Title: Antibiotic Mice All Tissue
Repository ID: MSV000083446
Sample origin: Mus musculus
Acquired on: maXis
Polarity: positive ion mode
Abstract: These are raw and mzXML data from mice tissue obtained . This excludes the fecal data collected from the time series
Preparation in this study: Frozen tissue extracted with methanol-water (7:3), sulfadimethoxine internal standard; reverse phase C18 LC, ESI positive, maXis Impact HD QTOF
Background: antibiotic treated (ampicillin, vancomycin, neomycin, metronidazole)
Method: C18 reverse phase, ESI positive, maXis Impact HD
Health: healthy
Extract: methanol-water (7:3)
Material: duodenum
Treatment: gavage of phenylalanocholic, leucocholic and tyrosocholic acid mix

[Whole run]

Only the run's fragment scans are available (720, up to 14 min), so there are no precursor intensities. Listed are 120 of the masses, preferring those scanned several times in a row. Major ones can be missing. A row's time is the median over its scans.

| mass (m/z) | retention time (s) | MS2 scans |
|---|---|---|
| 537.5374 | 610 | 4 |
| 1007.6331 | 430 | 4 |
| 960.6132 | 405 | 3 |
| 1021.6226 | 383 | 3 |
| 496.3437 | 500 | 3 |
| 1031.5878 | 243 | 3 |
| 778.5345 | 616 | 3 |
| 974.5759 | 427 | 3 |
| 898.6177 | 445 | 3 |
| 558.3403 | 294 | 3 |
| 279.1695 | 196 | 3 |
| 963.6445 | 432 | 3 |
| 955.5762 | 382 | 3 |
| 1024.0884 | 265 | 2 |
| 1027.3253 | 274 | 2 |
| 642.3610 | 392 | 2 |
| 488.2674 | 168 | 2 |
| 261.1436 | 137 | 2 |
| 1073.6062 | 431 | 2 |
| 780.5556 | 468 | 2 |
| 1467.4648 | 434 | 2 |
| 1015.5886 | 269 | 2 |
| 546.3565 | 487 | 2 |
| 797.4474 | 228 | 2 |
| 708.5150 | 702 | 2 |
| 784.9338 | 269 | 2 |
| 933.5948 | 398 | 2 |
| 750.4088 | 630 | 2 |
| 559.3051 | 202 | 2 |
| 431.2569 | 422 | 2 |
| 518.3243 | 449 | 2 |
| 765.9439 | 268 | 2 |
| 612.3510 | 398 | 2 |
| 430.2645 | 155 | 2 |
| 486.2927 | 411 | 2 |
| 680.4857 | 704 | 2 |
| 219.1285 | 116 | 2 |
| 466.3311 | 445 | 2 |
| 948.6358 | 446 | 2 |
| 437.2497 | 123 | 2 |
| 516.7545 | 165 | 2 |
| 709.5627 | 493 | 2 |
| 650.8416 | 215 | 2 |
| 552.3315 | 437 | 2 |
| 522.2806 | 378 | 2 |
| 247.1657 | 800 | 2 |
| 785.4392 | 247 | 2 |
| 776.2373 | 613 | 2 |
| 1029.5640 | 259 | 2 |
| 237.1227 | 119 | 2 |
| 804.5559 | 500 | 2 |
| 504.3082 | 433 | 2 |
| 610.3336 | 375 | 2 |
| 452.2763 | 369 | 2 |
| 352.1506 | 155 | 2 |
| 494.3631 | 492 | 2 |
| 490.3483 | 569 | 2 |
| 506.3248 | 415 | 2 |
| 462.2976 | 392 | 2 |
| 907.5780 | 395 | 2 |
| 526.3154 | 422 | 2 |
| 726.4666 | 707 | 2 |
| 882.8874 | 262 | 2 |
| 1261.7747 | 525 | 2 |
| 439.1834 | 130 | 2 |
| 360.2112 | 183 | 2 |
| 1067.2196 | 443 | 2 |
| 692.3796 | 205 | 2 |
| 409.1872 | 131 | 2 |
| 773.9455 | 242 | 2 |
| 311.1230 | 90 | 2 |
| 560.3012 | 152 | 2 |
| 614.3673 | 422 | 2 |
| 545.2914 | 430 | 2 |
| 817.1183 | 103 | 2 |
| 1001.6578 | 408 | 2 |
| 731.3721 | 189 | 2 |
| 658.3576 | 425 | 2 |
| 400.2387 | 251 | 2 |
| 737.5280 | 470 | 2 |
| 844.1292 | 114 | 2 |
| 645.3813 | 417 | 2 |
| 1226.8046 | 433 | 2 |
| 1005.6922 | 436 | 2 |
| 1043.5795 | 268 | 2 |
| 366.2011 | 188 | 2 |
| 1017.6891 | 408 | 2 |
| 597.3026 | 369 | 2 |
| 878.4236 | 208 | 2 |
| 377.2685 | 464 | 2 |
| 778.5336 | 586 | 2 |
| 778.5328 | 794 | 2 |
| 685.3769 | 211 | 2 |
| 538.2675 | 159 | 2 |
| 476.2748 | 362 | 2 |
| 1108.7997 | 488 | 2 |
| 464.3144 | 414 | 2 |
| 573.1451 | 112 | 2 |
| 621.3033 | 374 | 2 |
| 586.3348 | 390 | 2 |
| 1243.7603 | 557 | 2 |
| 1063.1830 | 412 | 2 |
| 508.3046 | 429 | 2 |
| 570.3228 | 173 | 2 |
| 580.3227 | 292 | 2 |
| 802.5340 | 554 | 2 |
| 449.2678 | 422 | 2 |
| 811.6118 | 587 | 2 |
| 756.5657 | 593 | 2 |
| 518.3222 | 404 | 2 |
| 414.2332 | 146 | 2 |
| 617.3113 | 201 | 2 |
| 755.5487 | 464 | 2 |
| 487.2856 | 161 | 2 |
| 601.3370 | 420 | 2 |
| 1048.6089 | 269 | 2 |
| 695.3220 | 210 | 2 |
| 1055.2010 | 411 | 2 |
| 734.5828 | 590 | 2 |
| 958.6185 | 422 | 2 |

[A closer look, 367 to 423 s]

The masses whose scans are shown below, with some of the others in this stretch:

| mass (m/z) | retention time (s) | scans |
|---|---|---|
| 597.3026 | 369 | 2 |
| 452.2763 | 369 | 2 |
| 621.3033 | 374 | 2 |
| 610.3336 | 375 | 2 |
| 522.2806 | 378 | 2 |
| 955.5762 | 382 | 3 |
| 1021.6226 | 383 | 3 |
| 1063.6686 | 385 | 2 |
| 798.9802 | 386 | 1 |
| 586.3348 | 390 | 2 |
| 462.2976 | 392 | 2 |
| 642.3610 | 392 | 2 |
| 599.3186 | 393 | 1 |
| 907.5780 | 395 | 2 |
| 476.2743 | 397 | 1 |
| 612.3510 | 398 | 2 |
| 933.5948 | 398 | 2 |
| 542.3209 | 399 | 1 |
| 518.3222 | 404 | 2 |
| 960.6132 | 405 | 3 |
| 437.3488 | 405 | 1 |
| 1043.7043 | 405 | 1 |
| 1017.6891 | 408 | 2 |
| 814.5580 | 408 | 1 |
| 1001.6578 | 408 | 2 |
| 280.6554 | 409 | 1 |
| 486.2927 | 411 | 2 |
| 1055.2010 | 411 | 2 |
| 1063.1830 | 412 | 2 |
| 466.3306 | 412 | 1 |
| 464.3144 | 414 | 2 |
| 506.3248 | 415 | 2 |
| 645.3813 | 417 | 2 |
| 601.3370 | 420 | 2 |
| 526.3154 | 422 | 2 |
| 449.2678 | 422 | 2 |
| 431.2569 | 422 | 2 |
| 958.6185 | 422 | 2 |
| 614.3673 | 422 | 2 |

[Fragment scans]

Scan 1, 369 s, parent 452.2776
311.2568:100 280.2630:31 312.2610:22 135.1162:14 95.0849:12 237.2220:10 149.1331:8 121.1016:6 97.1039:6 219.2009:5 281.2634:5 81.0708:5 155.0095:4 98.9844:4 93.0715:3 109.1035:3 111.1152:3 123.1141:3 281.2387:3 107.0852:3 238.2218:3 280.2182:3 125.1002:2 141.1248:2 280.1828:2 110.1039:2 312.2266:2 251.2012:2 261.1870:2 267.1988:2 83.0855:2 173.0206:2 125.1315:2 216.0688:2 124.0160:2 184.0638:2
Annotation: lysophosphatidylethanolamine; LPE 16:1; C21H42NO7P; [M+H]+. The chain is known only by its carbons and double bonds.
Peaks:
  81.0708: C6H9+
  95.0849: C7H11+
  121.1016: C9H13+
  135.1162: C10H15+
  149.1331: C11H17+
  155.0095: C3H8O5P+
  237.2220: C16H29O+
  280.2630: C18H34NO+ loss of C3H9O6P
  311.2568: C19H35O3+ loss of C2H8NO4P

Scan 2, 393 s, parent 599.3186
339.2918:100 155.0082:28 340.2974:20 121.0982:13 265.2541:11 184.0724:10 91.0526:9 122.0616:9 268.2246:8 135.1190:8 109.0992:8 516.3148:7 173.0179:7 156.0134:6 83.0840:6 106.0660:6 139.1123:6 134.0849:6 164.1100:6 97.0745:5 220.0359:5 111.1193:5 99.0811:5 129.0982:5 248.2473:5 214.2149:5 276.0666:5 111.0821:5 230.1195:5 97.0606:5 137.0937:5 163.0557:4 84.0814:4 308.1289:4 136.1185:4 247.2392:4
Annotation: Likely formula C27H51O12P ([M+H]+, ion C27H52O12P+). Confidence 0.88. Class: Glycerophospholipids. This scan alone may not settle the call.
Peaks:
  83.0840: C6H11+
  91.0526: C7H7+
  99.0811: C6H11O+
  111.0821: C7H11O+
  139.1123: C9H15O+
  163.0557: C13H7+
  247.2392: C18H31+
  265.2541: C18H33O+
  339.2918: C21H39O3+

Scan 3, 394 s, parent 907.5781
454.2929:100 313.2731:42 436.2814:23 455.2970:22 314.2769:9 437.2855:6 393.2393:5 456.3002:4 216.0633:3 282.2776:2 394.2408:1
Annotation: Composition C42H89N2O14P2+; not identified further. Confidence 1.00. Class: Glycerophospholipids.

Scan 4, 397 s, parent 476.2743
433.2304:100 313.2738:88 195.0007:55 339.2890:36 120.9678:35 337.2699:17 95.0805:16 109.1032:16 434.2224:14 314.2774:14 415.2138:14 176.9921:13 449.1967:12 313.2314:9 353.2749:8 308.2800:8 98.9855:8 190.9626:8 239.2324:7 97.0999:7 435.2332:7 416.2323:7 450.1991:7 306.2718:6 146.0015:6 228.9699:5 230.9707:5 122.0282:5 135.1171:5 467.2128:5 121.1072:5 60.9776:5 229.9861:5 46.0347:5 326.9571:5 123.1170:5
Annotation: Tentatively the lipid LPE 16:0 (C21H44NO7P, [M+Na]+). Confidence 0.61.
Peaks:
  97.0999: C7H13+
  120.9678: C2H2O4P+
  123.1170: C9H15+
  135.1171: C10H15+
  146.0015: C4H5NO3P+
  176.9921: C3H7NaO5P+
  313.2738: C19H37O3+ loss of C2H7NNaO4P
  337.2699: C19H38NaO3+ loss of C2H6NO4P
  339.2890: C19H40NaO3+ loss of C2H4NO4P
  433.2304: C19H39NaO7P+ loss of C2H5N
  434.2224: C18H38NNaO7P+ loss of C3H6

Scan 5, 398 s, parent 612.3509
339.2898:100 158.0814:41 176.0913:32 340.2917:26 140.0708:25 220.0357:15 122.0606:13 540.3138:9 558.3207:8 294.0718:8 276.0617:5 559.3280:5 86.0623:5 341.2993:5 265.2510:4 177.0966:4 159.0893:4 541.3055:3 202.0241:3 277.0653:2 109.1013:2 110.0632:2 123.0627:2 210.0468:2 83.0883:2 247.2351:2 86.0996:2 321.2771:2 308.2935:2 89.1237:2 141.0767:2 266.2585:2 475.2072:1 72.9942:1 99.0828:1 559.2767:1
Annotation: Best ion formula, uncertain: C28H55NO11P+. Confidence 0.71.
Peaks:
  122.0606: C7H8NO+
  140.0708: C7H10NO2+
  158.0814: C7H12NO3+
  176.0913: C7H14NO4+
  220.0357: C7H11NO5P+
  265.2510: C18H33O+
  276.0617: C10H15NO6P+
  294.0718: C10H17NO7P+
  339.2898: C21H39O3+
  558.3207: C28H49NO8P+ loss of 3 H2O
  559.3280: C25H52O11P+ loss of C3H3N

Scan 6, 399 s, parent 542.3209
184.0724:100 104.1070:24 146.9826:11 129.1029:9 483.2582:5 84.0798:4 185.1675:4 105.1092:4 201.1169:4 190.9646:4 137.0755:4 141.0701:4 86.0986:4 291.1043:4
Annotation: Likely the lipid LPC 20:5 (C28H48NO7P, [M+H]+). Confidence 0.79.
Peaks:
  84.0798: C5H10N+
  104.1070: C5H14NO+
  146.9826: C4H4O4P+
  184.0724: C5H15NO4P+

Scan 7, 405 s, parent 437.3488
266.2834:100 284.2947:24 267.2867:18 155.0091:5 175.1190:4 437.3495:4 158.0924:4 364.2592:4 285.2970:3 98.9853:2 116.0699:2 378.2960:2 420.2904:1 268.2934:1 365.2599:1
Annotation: Likely formula C24H44N4O3 ([M+H]+, ion C24H45N4O3+). Confidence 0.89. Class: Carboxylic acids and derivatives. This scan alone may not settle the call.
Peaks:
  175.1190: C6H15N4O2+
  266.2834: C18H36N+ loss of C6H9N3O3
  284.2947: C18H38NO+ loss of C6H7N3O2
  437.3495: precursor

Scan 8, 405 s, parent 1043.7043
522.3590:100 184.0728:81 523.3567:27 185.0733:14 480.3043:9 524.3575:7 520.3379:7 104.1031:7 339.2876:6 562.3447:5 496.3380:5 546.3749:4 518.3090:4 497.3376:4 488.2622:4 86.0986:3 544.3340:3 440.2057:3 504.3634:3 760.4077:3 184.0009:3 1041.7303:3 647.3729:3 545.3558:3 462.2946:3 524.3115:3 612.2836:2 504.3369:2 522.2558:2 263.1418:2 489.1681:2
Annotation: Composition C52H105N2O14P2+; not identified further. Much of the strong signal is not assigned to this ion.

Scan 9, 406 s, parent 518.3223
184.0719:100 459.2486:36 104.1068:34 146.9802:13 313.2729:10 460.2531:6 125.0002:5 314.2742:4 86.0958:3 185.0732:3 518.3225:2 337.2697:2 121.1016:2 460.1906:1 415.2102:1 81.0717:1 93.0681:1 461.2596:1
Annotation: Composition C24H50NNaO7P+; not identified further. Confidence 1.00. Class: Glycerophospholipids.
Peaks:
  104.1068: C5H14NO+
  313.2729: C19H37O3+
  459.2486: C21H41NaO7P+ loss of C3H9N
  518.3225: precursor

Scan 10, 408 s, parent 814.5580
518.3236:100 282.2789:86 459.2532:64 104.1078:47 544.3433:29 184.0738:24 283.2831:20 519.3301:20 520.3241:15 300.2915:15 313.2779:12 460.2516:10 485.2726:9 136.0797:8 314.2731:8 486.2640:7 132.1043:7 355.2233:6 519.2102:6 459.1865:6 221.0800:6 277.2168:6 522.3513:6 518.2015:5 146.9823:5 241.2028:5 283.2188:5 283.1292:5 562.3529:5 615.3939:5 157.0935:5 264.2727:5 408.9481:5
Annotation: Best ion formula, uncertain: C44H81NO10P+. Confidence 0.79.
Peaks:
  104.1078: C5H14NO+
  146.9823: C4H4O4P+
  221.0800: C12H13O4+
  277.2168: C18H29O2+
  282.2789: C18H36NO+
  283.1292: C11H24O6P+
  300.2915: C18H38NO2+
  518.3236: C26H49NO7P+
  522.3513: C26H53NO7P+

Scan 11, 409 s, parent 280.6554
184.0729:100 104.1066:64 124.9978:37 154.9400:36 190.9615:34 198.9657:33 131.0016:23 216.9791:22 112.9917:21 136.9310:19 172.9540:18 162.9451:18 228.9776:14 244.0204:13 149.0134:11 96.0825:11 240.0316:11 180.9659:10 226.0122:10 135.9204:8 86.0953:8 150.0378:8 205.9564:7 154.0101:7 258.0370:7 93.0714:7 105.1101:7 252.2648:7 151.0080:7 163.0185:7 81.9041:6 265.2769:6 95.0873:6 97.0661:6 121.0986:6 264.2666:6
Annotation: Unknown.

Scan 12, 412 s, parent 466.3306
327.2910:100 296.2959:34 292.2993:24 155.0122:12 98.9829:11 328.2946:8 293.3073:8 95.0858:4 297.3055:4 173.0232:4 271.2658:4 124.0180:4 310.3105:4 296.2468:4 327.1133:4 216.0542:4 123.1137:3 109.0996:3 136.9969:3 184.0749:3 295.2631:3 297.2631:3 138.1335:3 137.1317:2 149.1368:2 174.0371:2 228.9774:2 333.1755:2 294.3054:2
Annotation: Likely formula C23H48NO6P ([M+H]+, ion C23H49NO6P+). This scan alone may not settle the call. Confidence 0.72.
Peaks:
  95.0858: C7H11+
  98.9829: H4O4P+
  271.2658: C17H35O2+ loss of C6H14NO4P
  292.2993: C20H38N+
  296.2959: C19H38NO+ loss of C4H11O5P
  327.2910: C20H39O3+ loss of C3H10NO3P

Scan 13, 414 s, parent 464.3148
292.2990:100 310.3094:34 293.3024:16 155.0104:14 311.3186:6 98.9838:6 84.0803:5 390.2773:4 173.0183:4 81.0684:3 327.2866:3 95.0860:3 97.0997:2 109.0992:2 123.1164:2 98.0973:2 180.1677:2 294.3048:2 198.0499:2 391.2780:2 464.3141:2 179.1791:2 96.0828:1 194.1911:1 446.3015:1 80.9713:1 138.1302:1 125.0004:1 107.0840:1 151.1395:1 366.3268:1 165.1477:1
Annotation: Likely formula C23H46NO6P ([M+H]+, ion C23H47NO6P+). Confidence 0.97. Class: Glycerophospholipids.
Candidates for C23H46NO6P [M+H]+, with the chance of each:
  14% CCCCCC=CCC=CCCCCCCCCNCCOP(=O)(O)OCC(O)CO (in silico)
  86% none of these
Peaks:
  84.0803: C5H10N+
  98.9838: H4O4P+
  155.0104: C3H8O5P+
  292.2990: C20H38N+ loss of C3H9O6P
  310.3094: C20H40NO+ loss of C3H7O5P
  390.2773: C20H41NO4P+ loss of C3H6O2
  464.3141: precursor

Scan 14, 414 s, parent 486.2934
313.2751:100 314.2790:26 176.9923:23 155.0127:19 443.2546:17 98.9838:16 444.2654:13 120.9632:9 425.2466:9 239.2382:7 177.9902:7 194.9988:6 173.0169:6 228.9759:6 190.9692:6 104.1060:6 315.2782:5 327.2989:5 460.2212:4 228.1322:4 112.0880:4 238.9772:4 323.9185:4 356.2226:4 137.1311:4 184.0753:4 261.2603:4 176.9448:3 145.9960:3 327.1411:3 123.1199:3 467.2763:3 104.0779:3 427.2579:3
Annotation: Elutes with scan 13, and the two masses fit one molecule, C23H46NO6P, as [M+H]+ there and [M+Na]+ here. Tentatively the lipid LPE O-18:2 (C23H46NO6P, [M+Na]+). Confidence 0.54.
Peaks:
  104.1060: C5H14NO+
  176.9923: C3H7NaO5P+
  177.9902: C4H5NO5P+
  239.2382: C16H31O+
  313.2751: C19H37O3+ loss of C4H9NNaO3P
  425.2466: C21H39NaO5P+ loss of C2H7NO
  443.2546: C21H41NaO6P+ loss of C2H5N

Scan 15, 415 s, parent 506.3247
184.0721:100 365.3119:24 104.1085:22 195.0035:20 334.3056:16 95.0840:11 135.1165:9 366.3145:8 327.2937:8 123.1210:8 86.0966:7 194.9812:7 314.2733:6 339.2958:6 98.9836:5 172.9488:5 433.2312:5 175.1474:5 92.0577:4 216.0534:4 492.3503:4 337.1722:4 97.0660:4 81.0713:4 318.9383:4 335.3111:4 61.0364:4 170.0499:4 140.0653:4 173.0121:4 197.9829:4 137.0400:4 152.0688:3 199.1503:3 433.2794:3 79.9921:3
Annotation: Best ion formula, uncertain: C25H49NO7P+. Confidence 0.78. Class: Glycerophospholipids.
Peaks:
  86.0966: C5H12N+
  95.0840: C7H11+
  97.0660: C6H9O+
  98.9836: H4O4P+
  104.1085: C5H14NO+
  135.1165: C10H15+
  175.1474: C13H19+
  184.0721: C5H15NO4P+
  195.0035: C5H8O6P+
  433.2312: C21H38O7P+ loss of C4H11N

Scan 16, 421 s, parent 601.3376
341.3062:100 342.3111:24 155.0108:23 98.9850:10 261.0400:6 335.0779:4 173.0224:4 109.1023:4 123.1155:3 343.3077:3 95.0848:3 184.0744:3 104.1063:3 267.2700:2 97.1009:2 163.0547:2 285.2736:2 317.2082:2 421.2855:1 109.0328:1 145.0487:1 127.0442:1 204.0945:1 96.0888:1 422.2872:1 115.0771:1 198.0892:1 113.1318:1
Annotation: Likely the lipid LPI 18:0 (C27H53O12P, [M+H]+). Confidence 0.77.
Peaks:
  98.9850: H4O4P+
  261.0400: C13H9O6+
  341.3062: C21H41O3+

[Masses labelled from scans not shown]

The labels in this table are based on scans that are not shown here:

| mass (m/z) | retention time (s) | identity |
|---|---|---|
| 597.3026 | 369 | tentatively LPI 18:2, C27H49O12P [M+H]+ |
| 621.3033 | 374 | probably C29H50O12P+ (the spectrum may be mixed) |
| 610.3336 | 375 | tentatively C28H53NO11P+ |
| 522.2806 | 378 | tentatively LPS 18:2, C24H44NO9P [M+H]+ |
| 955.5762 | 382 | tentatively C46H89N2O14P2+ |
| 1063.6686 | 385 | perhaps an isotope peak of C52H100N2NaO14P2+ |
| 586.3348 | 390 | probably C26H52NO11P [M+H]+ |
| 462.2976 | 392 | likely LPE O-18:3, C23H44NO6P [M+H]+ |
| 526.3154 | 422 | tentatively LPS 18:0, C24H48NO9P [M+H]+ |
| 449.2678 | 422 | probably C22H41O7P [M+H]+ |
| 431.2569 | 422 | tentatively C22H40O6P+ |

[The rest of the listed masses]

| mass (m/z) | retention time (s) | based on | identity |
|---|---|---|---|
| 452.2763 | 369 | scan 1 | LPE 16:1, C21H42NO7P [M+H]+ |
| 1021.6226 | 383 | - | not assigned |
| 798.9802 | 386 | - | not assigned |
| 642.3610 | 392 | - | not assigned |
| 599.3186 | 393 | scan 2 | probably C27H51O12P [M+H]+ |
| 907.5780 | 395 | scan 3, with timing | probably [2M+H]+ of the molecule that gives 476.2743 (tentatively LPE 16:0) |
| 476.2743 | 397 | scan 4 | tentatively LPE 16:0, C21H44NO7P [M+Na]+ |
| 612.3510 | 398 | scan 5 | tentatively C28H55NO11P+ |
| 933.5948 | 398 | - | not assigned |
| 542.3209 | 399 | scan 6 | likely LPC 20:5, C28H48NO7P [M+H]+ |
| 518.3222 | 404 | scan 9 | C24H50NNaO7P+ |
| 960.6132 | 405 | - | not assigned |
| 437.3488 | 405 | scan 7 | probably C24H44N4O3 [M+H]+ |
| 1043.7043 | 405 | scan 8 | probably C52H105N2O14P2+ (the spectrum may be mixed) |
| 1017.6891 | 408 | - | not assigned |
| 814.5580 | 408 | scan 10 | tentatively C44H81NO10P+ |
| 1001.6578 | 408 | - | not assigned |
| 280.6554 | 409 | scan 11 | not assigned |
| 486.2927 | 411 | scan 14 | tentatively LPE O-18:2, C23H46NO6P [M+Na]+ |
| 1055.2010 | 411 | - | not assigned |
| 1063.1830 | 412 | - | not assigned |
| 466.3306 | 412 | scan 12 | probably C23H48NO6P [M+H]+ |
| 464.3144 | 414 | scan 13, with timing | probably [M+H]+ of the molecule that gives 486.2927 (tentatively LPE O-18:2) |
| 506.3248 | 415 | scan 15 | tentatively C25H49NO7P+ |
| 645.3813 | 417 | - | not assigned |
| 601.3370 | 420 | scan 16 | likely LPI 18:0, C27H53O12P [M+H]+ |
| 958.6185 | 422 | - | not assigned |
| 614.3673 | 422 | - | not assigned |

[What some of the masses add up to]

- At 397 s, 2 masses probably come from one molecule, tentatively LPE 16:0 (C21H44NO7P): 476.2743 [M+Na]+ and 907.5780 [2M+H]+.
- At 411 s, 2 masses probably come from one molecule, tentatively LPE O-18:2 (C23H46NO6P): 486.2927 [M+Na]+ and 464.3144 [M+H]+.